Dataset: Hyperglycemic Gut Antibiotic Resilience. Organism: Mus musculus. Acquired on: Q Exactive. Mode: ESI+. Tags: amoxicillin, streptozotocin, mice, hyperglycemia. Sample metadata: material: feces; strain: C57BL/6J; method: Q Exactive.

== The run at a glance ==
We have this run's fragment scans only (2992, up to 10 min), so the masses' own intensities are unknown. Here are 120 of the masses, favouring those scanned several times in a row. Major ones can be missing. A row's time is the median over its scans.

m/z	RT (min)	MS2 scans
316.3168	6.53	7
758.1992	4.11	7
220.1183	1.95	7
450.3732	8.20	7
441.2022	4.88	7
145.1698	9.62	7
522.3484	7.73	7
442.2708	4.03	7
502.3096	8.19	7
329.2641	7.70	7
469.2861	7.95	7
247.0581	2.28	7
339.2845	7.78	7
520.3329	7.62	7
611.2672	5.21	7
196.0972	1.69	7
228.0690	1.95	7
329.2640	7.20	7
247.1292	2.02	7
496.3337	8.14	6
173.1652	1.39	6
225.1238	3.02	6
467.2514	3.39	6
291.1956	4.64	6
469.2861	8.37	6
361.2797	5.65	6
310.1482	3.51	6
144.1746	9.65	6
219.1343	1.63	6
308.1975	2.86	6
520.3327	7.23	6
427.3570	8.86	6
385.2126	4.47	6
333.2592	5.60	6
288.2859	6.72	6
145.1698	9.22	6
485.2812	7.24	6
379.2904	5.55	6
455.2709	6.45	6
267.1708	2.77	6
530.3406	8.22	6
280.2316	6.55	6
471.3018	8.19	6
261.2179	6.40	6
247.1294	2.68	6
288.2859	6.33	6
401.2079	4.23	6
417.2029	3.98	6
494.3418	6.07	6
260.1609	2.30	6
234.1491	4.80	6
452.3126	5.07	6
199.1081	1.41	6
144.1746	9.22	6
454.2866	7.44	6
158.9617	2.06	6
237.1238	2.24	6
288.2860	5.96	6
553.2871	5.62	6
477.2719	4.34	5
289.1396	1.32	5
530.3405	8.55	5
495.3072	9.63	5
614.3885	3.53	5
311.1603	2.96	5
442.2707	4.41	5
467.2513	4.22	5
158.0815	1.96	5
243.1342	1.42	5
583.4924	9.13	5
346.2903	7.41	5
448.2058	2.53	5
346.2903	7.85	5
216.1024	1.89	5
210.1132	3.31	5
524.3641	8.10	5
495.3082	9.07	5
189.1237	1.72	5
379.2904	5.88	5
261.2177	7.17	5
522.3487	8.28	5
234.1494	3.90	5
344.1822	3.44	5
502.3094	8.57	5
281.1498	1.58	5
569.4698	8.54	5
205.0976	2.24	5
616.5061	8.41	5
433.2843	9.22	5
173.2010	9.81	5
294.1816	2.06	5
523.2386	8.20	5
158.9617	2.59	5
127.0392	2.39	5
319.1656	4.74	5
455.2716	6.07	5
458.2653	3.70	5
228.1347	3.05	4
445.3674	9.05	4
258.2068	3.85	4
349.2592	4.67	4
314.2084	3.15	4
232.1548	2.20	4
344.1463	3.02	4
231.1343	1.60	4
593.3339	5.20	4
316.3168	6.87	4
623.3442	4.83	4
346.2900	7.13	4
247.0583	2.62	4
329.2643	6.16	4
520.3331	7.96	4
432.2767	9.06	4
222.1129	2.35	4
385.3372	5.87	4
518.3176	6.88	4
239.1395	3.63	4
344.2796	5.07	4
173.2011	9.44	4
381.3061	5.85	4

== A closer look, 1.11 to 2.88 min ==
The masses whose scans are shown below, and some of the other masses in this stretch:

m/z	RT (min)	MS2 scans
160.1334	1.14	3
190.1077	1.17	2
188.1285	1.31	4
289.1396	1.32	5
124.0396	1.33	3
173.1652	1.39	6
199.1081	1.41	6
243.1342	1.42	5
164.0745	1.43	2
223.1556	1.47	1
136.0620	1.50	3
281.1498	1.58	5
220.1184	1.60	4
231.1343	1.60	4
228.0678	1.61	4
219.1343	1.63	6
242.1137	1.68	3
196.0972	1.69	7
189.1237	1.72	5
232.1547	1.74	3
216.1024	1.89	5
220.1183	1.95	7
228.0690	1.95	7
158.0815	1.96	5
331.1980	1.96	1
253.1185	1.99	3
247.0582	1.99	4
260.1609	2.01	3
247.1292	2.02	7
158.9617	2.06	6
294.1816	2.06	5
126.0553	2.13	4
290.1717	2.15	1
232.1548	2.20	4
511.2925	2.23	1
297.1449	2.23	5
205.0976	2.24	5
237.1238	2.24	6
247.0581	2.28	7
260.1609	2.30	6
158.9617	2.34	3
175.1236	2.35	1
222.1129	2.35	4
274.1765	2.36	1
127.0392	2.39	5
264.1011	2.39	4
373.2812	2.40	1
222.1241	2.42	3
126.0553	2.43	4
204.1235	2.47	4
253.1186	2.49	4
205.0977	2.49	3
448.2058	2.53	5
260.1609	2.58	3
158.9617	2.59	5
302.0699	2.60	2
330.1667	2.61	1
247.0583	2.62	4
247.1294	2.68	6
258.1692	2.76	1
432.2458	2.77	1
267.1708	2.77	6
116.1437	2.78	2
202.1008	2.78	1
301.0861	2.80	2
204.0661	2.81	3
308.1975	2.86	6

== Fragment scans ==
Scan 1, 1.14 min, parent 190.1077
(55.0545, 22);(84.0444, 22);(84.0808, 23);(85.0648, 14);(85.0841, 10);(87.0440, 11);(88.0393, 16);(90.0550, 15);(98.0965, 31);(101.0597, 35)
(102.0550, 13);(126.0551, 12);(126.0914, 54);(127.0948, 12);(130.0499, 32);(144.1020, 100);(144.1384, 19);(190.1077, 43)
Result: The ion is C8H16NO4+. Class: Carboxylic acids and derivatives. This scan alone may not settle the call.
Peaks:
  190.1077: C8H16NO4+ (precursor)
  144.1020: C7H14NO2+ (CH2O2 lost)
  130.0499: C5H8NO3+ (C3H8O lost)
  126.0914: C7H12NO+ (CH2O2 + H2O lost)
  126.0551: C6H8NO2+
  102.0550: C4H8NO2+ (C4H8O2 lost)
  101.0597: C5H9O2+ (C3H7NO2 lost)
  98.0965: C6H12N+ (C2H4O4 lost)
  90.0550: C3H8NO2+
  88.0393: C3H6NO2+
  87.0440: C4H7O2+
  85.0648: C5H9O+
  84.0808: C5H10N+
  84.0444: C4H6NO+
  55.0545: C4H7+

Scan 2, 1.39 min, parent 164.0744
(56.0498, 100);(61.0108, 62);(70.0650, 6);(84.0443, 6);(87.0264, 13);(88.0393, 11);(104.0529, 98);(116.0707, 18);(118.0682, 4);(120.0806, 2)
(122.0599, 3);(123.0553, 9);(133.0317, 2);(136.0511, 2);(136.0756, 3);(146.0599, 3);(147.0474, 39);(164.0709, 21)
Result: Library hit: Methionine methyl ester; C6H13NO2S; [M+H]+; C(N)(CCSC)C(=O)OC.
Peaks:
  147.0474: C6H11O2S+ (NH3 lost)
  116.0707: C5H10NO2+ (CH4S lost)
  104.0529: C4H10NS+ (C2H4O2 lost)
  88.0393: C3H6NO2+ (C3H8S lost)
  87.0264: C4H7S+ (C2H7NO2 lost)
  84.0443: C4H6NO+
  61.0108: C2H5S+
  56.0498: C3H6N+

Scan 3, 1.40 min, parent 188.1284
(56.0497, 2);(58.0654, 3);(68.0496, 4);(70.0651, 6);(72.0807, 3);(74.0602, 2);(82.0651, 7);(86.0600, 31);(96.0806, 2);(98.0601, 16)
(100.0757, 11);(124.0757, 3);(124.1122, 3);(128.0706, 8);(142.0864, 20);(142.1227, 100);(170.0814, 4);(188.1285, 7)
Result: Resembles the [M+H]+ spectrum of 1-Methylpiperidine-2-carboxylic acid (CN1CCCCC1C(=O)O, m/z 144.1019); the precursor differs by +C2H4O. That gives C9H17NO3 ([M+H]+). The formula is firmer than the structure.
Peaks:
  188.1285: C9H18NO3+ (precursor)
  142.1227: C8H16NO+ (CH2O2 lost)
  100.0757: C5H10NO+ (C4H8O2 lost)
  96.0806: C6H10N+ (C3H8O3 lost)
  86.0600: C4H8NO+
  82.0651: C5H8N+
  70.0651: C4H8N+
  68.0496: C4H6N+
  56.0497: C3H6N+

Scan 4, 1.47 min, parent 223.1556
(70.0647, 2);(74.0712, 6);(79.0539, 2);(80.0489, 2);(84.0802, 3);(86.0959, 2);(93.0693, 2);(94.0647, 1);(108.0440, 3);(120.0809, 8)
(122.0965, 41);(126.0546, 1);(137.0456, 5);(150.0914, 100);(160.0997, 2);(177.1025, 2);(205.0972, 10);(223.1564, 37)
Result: Tentative composition C11H19N4O+.
Peaks:
  223.1564: C11H19N4O+ (precursor)
  150.0914: C9H12NO+ (C2H7N3 lost)
  137.0456: C5H5N4O+ (C6H14 lost)
  122.0965: C8H12N+
  120.0809: C8H10N+

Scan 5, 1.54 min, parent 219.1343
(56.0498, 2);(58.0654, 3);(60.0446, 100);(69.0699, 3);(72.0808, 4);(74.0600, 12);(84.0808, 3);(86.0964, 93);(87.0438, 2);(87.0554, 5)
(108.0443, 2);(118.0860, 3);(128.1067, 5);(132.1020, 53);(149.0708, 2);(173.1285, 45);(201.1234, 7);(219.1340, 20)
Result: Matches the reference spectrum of Serylleucine. Formula C9H18N2O4, ion [M+H]+, structure CC(C)CC(NC(=O)C(N)CO)C(=O)O. Could also be Ser-Ile (CCC(C)C(NC(=O)C(N)CO)C(=O)O). Class: Organic acids and derivatives > Carboxylic acids and derivatives.
Peaks:
  219.1340: C9H19N2O4+ (precursor)
  201.1234: C9H17N2O3+ (H2O lost)
  173.1285: C8H17N2O2+ (CH2O2 lost)
  132.1020: C6H14NO2+ (C3H5NO2 lost)
  128.1067: C7H14NO+ (C2H5NO3 lost)
  87.0554: C3H7N2O+
  86.0964: C5H12N+
  84.0808: C5H10N+
  74.0600: C3H8NO+
  72.0808: C4H10N+
  69.0699: C5H9+
  60.0446: C2H6NO+

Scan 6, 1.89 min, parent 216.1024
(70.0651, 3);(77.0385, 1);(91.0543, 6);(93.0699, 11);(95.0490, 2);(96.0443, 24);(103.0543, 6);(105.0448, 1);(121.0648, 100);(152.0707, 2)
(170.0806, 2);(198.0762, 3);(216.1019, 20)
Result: Ion C13H14NO2+, likely [M+H]+ of C13H13NO2; structure open.
Chance of each structure for C13H14NO2 [M]+:
  0.19 Oc1ccc(CC[n+]2cccc(O)c2)cc1 (in silico)
  0.81 something else
Peaks:
  216.1019: C13H14NO2+ (precursor)
  121.0648: C8H9O+ (C5H5NO lost)
  103.0543: C8H7+
  96.0443: C5H6NO+
  93.0699: C7H9+
  91.0543: C7H7+

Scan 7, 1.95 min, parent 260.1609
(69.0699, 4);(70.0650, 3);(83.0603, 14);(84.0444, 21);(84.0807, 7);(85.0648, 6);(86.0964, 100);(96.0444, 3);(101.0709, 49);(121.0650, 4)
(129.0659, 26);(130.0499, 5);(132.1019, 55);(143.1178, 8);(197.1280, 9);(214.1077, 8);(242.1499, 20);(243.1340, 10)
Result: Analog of gamma-Glutamylleucine (CC(C)CC(N=C(O)CCC(N)C(=O)O)C(=O)O); mass difference -0.9840, +HN -O. That gives C11H21N3O4 ([M+H]+). The link is tentative.
Peaks:
  243.1340: C11H19N2O4+ (NH3 lost)
  242.1499: C11H20N3O3+ (H2O lost)
  197.1280: C10H17N2O2+ (CH5NO2 lost)
  132.1019: C6H14NO2+
  130.0499: C5H8NO3+
  129.0659: C5H9N2O2+
  101.0709: C4H9N2O+
  86.0964: C5H12N+
  84.0444: C4H6NO+
  83.0603: C4H7N2+

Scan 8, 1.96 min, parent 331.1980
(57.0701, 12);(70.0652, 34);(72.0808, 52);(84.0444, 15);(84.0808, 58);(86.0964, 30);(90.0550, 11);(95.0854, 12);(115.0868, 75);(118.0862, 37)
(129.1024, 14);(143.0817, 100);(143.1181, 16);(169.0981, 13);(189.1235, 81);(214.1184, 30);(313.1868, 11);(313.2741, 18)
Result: Ion C14H27N4O5+, likely [M+H]+ of C14H26N4O5; structure open.
Chance of each structure for C14H26N4O5 [M+H]+:
  0.44 CC(N)C(=O)NC(C)C(=O)NC(C)C(=O)NC(C(=O)O)C(C)C
  0.56 something else
Peaks:
  313.1868: C14H25N4O4+ (H2O lost)
  214.1184: C9H16N3O3+
  189.1235: C8H17N2O3+
  169.0981: C8H13N2O2+
  143.1181: C7H15N2O+
  143.0817: C6H11N2O2+
  129.1024: C6H13N2O+
  118.0862: C5H12NO2+
  115.0868: C5H11N2O+
  95.0854: C7H11+
  90.0550: C3H8NO2+
  86.0964: C5H12N+
  84.0808: C5H10N+
  84.0444: C4H6NO+
  72.0808: C4H10N+
  70.0652: C4H8N+
  57.0701: C4H9+

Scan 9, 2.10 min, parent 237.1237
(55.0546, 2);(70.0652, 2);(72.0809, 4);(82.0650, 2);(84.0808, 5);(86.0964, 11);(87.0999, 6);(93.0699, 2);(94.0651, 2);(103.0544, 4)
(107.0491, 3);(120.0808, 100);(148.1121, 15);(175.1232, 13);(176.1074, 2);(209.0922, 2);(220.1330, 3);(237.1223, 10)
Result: The ion is C12H17N2O3+.
Peaks:
  237.1223: C12H17N2O3+ (precursor)
  175.1232: C11H15N2+ (CH2O3 lost)
  148.1121: C10H14N+ (C2H3NO3 lost)
  120.0808: C8H10N+
  103.0544: C8H7+
  86.0964: C5H12N+
  84.0808: C5H10N+
  72.0809: C4H10N+

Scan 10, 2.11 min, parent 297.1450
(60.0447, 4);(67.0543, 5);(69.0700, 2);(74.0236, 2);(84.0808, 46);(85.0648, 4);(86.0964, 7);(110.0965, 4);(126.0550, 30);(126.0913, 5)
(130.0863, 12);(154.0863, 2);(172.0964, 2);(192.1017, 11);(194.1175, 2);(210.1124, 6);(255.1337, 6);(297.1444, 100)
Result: Ion C14H21N2O5+, likely [M+H]+ of C14H20N2O5; structure open. Class: Carboxylic acids and derivatives.
Chance of each structure for C14H20N2O5 [M+H]+:
  0.10 CC(=O)NC(CCCCn1cc(O)c(=O)cc1C)C(=O)O (in silico)
  0.07 CC(=O)NC(CCCCn1ccc(=O)c(O)c1C)C(=O)O (in silico)
  0.83 something else
Peaks:
  297.1444: C14H21N2O5+ (precursor)
  255.1337: C12H19N2O4+ (C2H2O lost)
  210.1124: C11H16NO3+ (C3H5NO2 lost)
  194.1175: C11H16NO2+
  192.1017: C11H14NO2+
  154.0863: C8H12NO2+
  130.0863: C6H12NO2+
  126.0913: C7H12NO+
  126.0550: C6H8NO2+
  110.0965: C7H12N+
  86.0964: C5H12N+
  85.0648: C5H9O+
  84.0808: C5H10N+
  69.0700: C5H9+
  67.0543: C5H7+
  60.0447: C2H6NO+

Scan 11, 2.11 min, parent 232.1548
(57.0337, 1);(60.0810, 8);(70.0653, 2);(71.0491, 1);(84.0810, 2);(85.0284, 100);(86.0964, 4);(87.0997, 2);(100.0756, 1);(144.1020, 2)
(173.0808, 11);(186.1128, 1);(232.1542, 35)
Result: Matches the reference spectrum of CAR 4:0: C11H22NO4, ion [M]+.
Peaks:
  232.1542: C11H22NO4+ (precursor)
  173.0808: C8H13O4+ (C3H9N lost)
  144.1020: C7H14NO2+ (C4H8O2 lost)
  85.0284: C4H5O2+
  71.0491: C4H7O+
  60.0810: C3H10N+
  57.0337: C3H5O+

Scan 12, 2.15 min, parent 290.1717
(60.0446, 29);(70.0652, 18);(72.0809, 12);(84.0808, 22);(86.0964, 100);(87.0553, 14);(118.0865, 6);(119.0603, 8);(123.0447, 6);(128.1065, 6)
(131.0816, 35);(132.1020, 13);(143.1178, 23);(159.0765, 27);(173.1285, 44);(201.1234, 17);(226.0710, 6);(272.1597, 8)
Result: Ion C12H24N3O5+, likely [M+H]+ of C12H23N3O5; structure open.
Chance of each structure for C12H23N3O5 [M+H]+:
  0.13 Ser-Ala-Ile, CCC(C)C(NC(=O)C(C)NC(=O)C(N)CO)C(=O)O
  0.03 Ser-Ala-Leu, CC(C)CC(NC(=O)C(C)NC(=O)C(N)CO)C(=O)O
  0.84 something else
Peaks:
  272.1597: C12H22N3O4+ (H2O lost)
  201.1234: C9H17N2O3+ (C3H7NO2 lost)
  173.1285: C8H17N2O2+
  159.0765: C6H11N2O3+
  143.1178: C7H15N2O+
  132.1020: C6H14NO2+
  131.0816: C5H11N2O2+
  128.1065: C7H14NO+
  123.0447: C7H7O2+
  119.0603: C7H7N2+
  118.0865: C5H12NO2+
  87.0553: C3H7N2O+
  86.0964: C5H12N+
  84.0808: C5H10N+
  72.0809: C4H10N+
  70.0652: C4H8N+
  60.0446: C2H6NO+

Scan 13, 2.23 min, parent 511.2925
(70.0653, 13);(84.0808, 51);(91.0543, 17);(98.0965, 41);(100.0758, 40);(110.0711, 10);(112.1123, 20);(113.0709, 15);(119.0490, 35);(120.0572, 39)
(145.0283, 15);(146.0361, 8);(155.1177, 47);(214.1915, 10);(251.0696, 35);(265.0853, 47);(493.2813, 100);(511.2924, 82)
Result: Ion C28H39N4O5+, likely [M+H]+ of C28H38N4O5; structure open.
Peaks:
  511.2924: C28H39N4O5+ (precursor)
  493.2813: C28H37N4O4+ (H2O lost)
  265.0853: C17H13O3+
  251.0696: C16H11O3+
  214.1915: C11H24N3O+
  155.1177: C8H15N2O+
  145.0283: C9H5O2+
  120.0572: C8H8O+•
  119.0490: C8H7O+
  113.0709: C5H9N2O+
  112.1123: C7H14N+
  110.0711: C5H8N3+
  100.0758: C5H10NO+
  98.0965: C6H12N+
  91.0543: C7H7+
  84.0808: C5H10N+
  70.0653: C4H8N+

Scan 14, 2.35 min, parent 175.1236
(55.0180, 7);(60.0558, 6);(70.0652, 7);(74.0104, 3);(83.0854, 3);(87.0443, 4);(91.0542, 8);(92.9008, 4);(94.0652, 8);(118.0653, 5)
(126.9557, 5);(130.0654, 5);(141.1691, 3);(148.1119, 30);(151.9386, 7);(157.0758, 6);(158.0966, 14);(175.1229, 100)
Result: The ion is C11H15N2+.
Peaks:
  175.1229: C11H15N2+ (precursor)
  158.0966: C11H12N+ (NH3 lost)
  148.1119: C10H14N+ (HCN lost)
  130.0654: C9H8N+ (C2H7N lost)
  118.0653: C8H8N+ (C3H7N lost)
  94.0652: C6H8N+ (C5H7N lost)
  91.0542: C7H7+ (C4H8N2 lost)
  83.0854: C6H11+ (C5H4N2 lost)
  70.0652: C4H8N+

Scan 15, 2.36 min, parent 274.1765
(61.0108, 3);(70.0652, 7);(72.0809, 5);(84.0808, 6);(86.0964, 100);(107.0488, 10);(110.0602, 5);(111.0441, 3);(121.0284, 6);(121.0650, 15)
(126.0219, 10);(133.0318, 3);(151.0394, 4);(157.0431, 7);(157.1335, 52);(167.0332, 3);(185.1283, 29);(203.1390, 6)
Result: Ion C12H24N3O4+, likely [M+H]+ of C12H23N3O4; structure open. Class: Polypeptides.
Chance of each structure for C12H23N3O4 [M+H]+:
  0.13 Ile-Ala-Ala, CCC(C)C(N)C(=O)NC(C)C(=O)NC(C)C(=O)O
  0.07 Leu-Ala-Ala, CC(C)CC(N)C(=O)NC(C)C(=O)NC(C)C(=O)O
  0.05 Ala-Ile-Ala, CCC(C)C(NC(=O)C(C)N)C(=O)NC(C)C(=O)O
  0.03 Ala-Leu-Ala, CC(C)CC(NC(=O)C(C)N)C(=O)NC(C)C(=O)O
  0.72 something else
Peaks:
  203.1390: C9H19N2O3+ (C3H5NO lost)
  185.1283: C9H17N2O2+ (C3H7NO2 lost)
  157.1335: C8H17N2O+
  121.0650: C8H9O+
  121.0284: C7H5O2+
  110.0602: C6H8NO+
  107.0488: C7H7O+
  86.0964: C5H12N+
  84.0808: C5H10N+
  72.0809: C4H10N+
  70.0652: C4H8N+

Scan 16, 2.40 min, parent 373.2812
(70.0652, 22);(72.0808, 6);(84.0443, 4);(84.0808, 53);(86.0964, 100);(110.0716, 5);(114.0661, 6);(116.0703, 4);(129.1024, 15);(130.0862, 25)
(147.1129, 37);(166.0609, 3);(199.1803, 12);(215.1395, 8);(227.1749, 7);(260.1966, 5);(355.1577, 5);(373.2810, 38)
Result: Neutral formula C18H36N4O4 ([M+H]+); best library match isoleucylisoleucyllysine, SMILES CCC(C)C(N)C(=O)NC(C(=O)NC(CCCCN)C(=O)O)C(C)CC. A positional isomer or stereoisomer could give the same spectrum.
Peaks:
  373.2810: C18H37N4O4+ (precursor)
  260.1966: C12H26N3O3+
  227.1749: C12H23N2O2+
  199.1803: C11H23N2O+
  147.1129: C6H15N2O2+
  130.0862: C6H12NO2+
  129.1024: C6H13N2O+
  116.0703: C5H10NO2+
  114.0661: C4H8N3O+
  110.0716: C5H8N3+
  86.0964: C5H12N+
  84.0808: C5H10N+
  84.0443: C4H6NO+
  72.0808: C4H10N+
  70.0652: C4H8N+

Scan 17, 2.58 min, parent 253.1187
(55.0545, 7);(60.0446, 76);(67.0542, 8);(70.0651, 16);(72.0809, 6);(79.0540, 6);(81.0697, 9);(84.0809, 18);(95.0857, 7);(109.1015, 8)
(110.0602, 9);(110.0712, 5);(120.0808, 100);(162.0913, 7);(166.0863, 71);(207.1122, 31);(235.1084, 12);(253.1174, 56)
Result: Formula C12H16N2O4, ion [M+H]+. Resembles Ser-phe (NC(CO)C(=O)NC(Cc1ccccc1)C(=O)O) but not peak for peak; possibly an isomer. Class: Carboxylic acids and derivatives.
Peaks:
  253.1174: C12H17N2O4+ (precursor)
  235.1084: C12H15N2O3+ (H2O lost)
  207.1122: C11H15N2O2+ (CH2O2 lost)
  166.0863: C9H12NO2+ (C3H5NO2 lost)
  162.0913: C10H12NO+ (C2H5NO3 lost)
  120.0808: C8H10N+
  95.0857: C7H11+
  84.0809: C5H10N+
  81.0697: C6H9+
  72.0809: C4H10N+
  70.0651: C4H8N+
  60.0446: C2H6NO+

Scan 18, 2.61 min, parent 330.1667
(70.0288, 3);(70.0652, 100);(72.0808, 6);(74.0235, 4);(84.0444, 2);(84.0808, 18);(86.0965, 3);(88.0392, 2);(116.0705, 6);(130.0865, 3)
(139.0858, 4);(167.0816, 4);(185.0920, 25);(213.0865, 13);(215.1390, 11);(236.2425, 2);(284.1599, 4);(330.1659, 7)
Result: Ion C14H24N3O6+, likely [M+H]+ of C14H23N3O6; structure open.
Peaks:
  330.1659: C14H24N3O6+ (precursor)
  284.1599: C13H22N3O4+ (CH2O2 lost)
  215.1390: C10H19N2O3+
  213.0865: C9H13N2O4+
  185.0920: C8H13N2O3+
  167.0816: C8H11N2O2+
  116.0705: C5H10NO2+
  84.0808: C5H10N+
  74.0235: C2H4NO2+
  72.0808: C4H10N+
  70.0652: C4H8N+

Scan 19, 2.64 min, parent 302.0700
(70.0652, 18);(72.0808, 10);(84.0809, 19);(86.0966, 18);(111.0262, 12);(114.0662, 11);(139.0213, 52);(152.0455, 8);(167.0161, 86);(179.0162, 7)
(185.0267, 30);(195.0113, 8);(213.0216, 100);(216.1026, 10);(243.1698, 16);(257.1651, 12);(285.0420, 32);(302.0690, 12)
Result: The ion is best explained as C12H16NO6S+.
Peaks:
  302.0690: C12H16NO6S+ (precursor)
  285.0420: C12H13O6S+ (NH3 lost)
  213.0216: C9H9O4S+ (C3H7NO2 lost)
  195.0113: C9H7O3S+
  185.0267: C8H9O3S+
  179.0162: C9H7O2S+
  167.0161: C8H7O2S+
  139.0213: C7H7OS+
  111.0262: C6H7S+

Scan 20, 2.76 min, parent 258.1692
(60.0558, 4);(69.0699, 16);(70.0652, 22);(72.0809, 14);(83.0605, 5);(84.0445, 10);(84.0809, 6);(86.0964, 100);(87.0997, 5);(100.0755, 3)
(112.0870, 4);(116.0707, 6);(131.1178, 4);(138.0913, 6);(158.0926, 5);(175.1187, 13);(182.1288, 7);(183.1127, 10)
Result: Tentative composition C13H24NO4+. The call may need more than this one scan.
Peaks:
  138.0913: C8H12NO+
  116.0707: C5H10NO2+
  86.0964: C5H12N+
  84.0809: C5H10N+
  84.0445: C4H6NO+
  72.0809: C4H10N+
  70.0652: C4H8N+
  69.0699: C5H9+

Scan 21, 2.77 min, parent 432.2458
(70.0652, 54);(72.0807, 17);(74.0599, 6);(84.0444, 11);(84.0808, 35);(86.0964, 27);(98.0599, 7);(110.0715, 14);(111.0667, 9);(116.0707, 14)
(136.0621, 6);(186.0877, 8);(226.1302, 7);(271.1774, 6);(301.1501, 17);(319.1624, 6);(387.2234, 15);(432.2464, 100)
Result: Tentative composition C18H34N5O7+. The call may need more than this one scan.
Peaks:
  432.2464: C18H34N5O7+ (precursor)
  387.2234: C17H31N4O6+ (CH3NO lost)
  301.1501: C12H21N4O5+
  271.1774: C12H23N4O3+
  226.1302: C9H16N5O2+
  186.0877: C7H12N3O3+
  136.0621: C5H6N5+
  116.0707: C5H10NO2+
  111.0667: C4H7N4+
  110.0715: C5H8N3+
  98.0599: C5H8NO+
  86.0964: C5H12N+
  84.0808: C5H10N+
  84.0444: C4H6NO+
  74.0599: C3H8NO+
  72.0807: C4H10N+
  70.0652: C4H8N+

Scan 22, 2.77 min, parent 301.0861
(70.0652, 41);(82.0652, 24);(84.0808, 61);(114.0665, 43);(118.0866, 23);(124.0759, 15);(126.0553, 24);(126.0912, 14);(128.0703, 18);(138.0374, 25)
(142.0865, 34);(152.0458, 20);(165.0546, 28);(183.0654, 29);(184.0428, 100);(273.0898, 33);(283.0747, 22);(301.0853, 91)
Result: Neutral losses: H2O to 283.0747, CO to 273.0898. By mass alone: 142.0865 C7H12NO2+, 126.0553 C6H8NO2+, 124.0759 C7H10NO+, 118.0866 C5H12NO2+, 84.0808 C5H10N+, 82.0652 C5H8N+, 70.0652 C4H8N+. Possible markers: 84.0808 (lysine or pipecolate immonium), 70.0652 (proline immonium). No formula scored well. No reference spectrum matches.

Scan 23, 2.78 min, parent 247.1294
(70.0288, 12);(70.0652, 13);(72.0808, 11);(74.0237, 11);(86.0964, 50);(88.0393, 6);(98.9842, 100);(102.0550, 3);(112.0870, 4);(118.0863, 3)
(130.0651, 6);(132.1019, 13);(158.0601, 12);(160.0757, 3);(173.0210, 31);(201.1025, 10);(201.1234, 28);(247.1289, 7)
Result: Ion C10H19N2O5+, likely [M+H]+ of C10H18N2O5; structure open. This scan alone may not settle the call.
Chance of each structure for C10H18N2O5 [M+H]+:
  0.08 Asp-Ile, CCC(C)C(NC(=O)C(N)CC(=O)O)C(=O)O
  0.06 beta-Aspartylleucine, CC(C)CC(NC(=O)CC(N)C(=O)O)C(=O)O
  0.06 aspartylleucine, CC(C)CC(NC(=O)C(N)CC(=O)O)C(=O)O
  0.06 beta-Asp-Ile, CCC(C)C(NC(=O)CC(N)C(=O)O)C(=O)O
  0.06 Leu-Asp, CC(C)CC(N)C(=O)NC(CC(=O)O)C(=O)O
  0.68 something else
Peaks:
  247.1289: C10H19N2O5+ (precursor)
  201.1234: C9H17N2O3+ (CH2O2 lost)
  158.0601: C10H8NO+
  132.1019: C6H14NO2+
  130.0651: C9H8N+
  88.0393: C3H6NO2+
  86.0964: C5H12N+
  74.0237: C2H4NO2+
  72.0808: C4H10N+
  70.0652: C4H8N+
  70.0288: C3H4NO+

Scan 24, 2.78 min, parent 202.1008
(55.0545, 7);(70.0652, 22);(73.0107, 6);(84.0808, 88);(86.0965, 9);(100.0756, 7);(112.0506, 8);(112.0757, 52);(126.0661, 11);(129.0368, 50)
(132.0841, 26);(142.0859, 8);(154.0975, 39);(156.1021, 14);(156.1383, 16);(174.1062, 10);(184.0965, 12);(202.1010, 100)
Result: Tentative composition C8H16N3OS+.
Peaks:
  202.1010: C8H16N3OS+ (precursor)
  174.1062: C7H16N3S+ (CO lost)
  154.0975: C7H12N3O+ (CH4S lost)
  132.0841: C6H14NS+ (C2H2N2O lost)
  129.0368: C6H9OS+ (C2H7N3 lost)
  126.0661: C5H8N3O+ (C3H8S lost)
  112.0757: C6H10NO+ (C2H6N2S lost)
  112.0506: C4H6N3O+ (C4H10S lost)
  100.0756: C5H10NO+
  86.0965: C5H12N+
  84.0808: C5H10N+
  73.0107: C3H5S+
  70.0652: C4H8N+
  55.0545: C4H7+

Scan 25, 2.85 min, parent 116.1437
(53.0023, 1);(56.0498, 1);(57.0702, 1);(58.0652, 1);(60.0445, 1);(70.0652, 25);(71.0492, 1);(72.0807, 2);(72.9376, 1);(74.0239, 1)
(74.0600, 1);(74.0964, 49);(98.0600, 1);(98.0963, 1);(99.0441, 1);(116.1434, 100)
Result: Ion C7H18N+, likely [M+H]+ of C7H17N; structure open. Class: Organonitrogen compounds.
Peaks:
  116.1434: C7H18N+ (precursor)
  74.0964: C4H12N+ (C3H6 lost)

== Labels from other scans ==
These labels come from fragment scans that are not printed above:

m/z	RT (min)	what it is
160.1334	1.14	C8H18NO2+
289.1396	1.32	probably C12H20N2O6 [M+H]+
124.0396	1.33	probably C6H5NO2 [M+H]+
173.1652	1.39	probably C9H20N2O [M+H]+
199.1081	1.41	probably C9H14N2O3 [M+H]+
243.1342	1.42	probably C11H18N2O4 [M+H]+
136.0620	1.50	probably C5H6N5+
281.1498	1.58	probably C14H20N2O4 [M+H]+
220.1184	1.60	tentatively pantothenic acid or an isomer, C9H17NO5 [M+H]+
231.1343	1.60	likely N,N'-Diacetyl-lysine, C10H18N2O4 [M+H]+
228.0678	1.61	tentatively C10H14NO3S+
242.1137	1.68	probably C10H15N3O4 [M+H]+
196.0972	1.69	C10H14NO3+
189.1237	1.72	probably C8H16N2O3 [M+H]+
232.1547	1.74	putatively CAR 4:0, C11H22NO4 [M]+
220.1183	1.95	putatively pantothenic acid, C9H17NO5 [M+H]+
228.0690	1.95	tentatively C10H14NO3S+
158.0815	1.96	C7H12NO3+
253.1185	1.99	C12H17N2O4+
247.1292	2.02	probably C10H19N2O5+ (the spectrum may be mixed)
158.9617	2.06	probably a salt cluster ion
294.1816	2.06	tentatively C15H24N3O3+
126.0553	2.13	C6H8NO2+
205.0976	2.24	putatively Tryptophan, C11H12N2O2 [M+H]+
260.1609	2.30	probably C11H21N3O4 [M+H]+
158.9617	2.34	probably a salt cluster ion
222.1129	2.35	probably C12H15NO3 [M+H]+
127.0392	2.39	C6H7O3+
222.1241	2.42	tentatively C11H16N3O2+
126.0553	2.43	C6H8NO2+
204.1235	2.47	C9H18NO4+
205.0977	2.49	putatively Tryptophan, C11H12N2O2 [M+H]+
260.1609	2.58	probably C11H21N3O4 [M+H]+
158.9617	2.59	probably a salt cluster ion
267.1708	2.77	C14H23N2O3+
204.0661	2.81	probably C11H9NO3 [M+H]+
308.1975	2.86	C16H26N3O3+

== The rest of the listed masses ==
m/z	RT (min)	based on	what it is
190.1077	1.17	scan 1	probably C8H16NO4+
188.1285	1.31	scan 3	probably C9H17NO3 [M+H]+
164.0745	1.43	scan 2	putatively Methionine methyl ester, C6H13NO2S [M+H]+
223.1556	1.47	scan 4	tentatively C11H19N4O+
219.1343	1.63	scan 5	putatively Serylleucine or an isomer, C9H18N2O4 [M+H]+
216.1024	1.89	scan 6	probably C13H13NO2 [M+H]+
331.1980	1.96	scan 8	probably C14H26N4O5 [M+H]+
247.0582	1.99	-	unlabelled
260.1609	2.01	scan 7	probably C11H21N3O4 [M+H]+
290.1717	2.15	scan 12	probably C12H23N3O5 [M+H]+
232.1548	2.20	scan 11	putatively CAR 4:0, C11H22NO4 [M]+
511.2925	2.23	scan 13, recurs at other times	probably C28H38N4O5 [M+H]+ (perhaps background, or a peak's tail)
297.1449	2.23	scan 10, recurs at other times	probably C14H20N2O5 [M+H]+ (perhaps background, or a peak's tail)
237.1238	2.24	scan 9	C12H17N2O3+
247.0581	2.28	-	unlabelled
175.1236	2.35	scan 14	C11H15N2+
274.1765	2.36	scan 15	probably C12H23N3O4 [M+H]+
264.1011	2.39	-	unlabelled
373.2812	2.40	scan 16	putatively isoleucylisoleucyllysine or an isomer, C18H36N4O4 [M+H]+
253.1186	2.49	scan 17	tentatively Ser-phe or an isomer, C12H16N2O4 [M+H]+
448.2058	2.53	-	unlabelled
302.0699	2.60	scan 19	C12H16NO6S+
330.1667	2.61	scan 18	probably C14H23N3O6 [M+H]+
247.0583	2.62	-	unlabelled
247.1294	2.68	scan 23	probably C10H18N2O5 [M+H]+
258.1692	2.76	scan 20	tentatively C13H24NO4+
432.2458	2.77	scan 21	tentatively C18H34N5O7+
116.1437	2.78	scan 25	probably C7H17N [M+H]+
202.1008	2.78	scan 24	tentatively C8H16N3OS+
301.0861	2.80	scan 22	unlabelled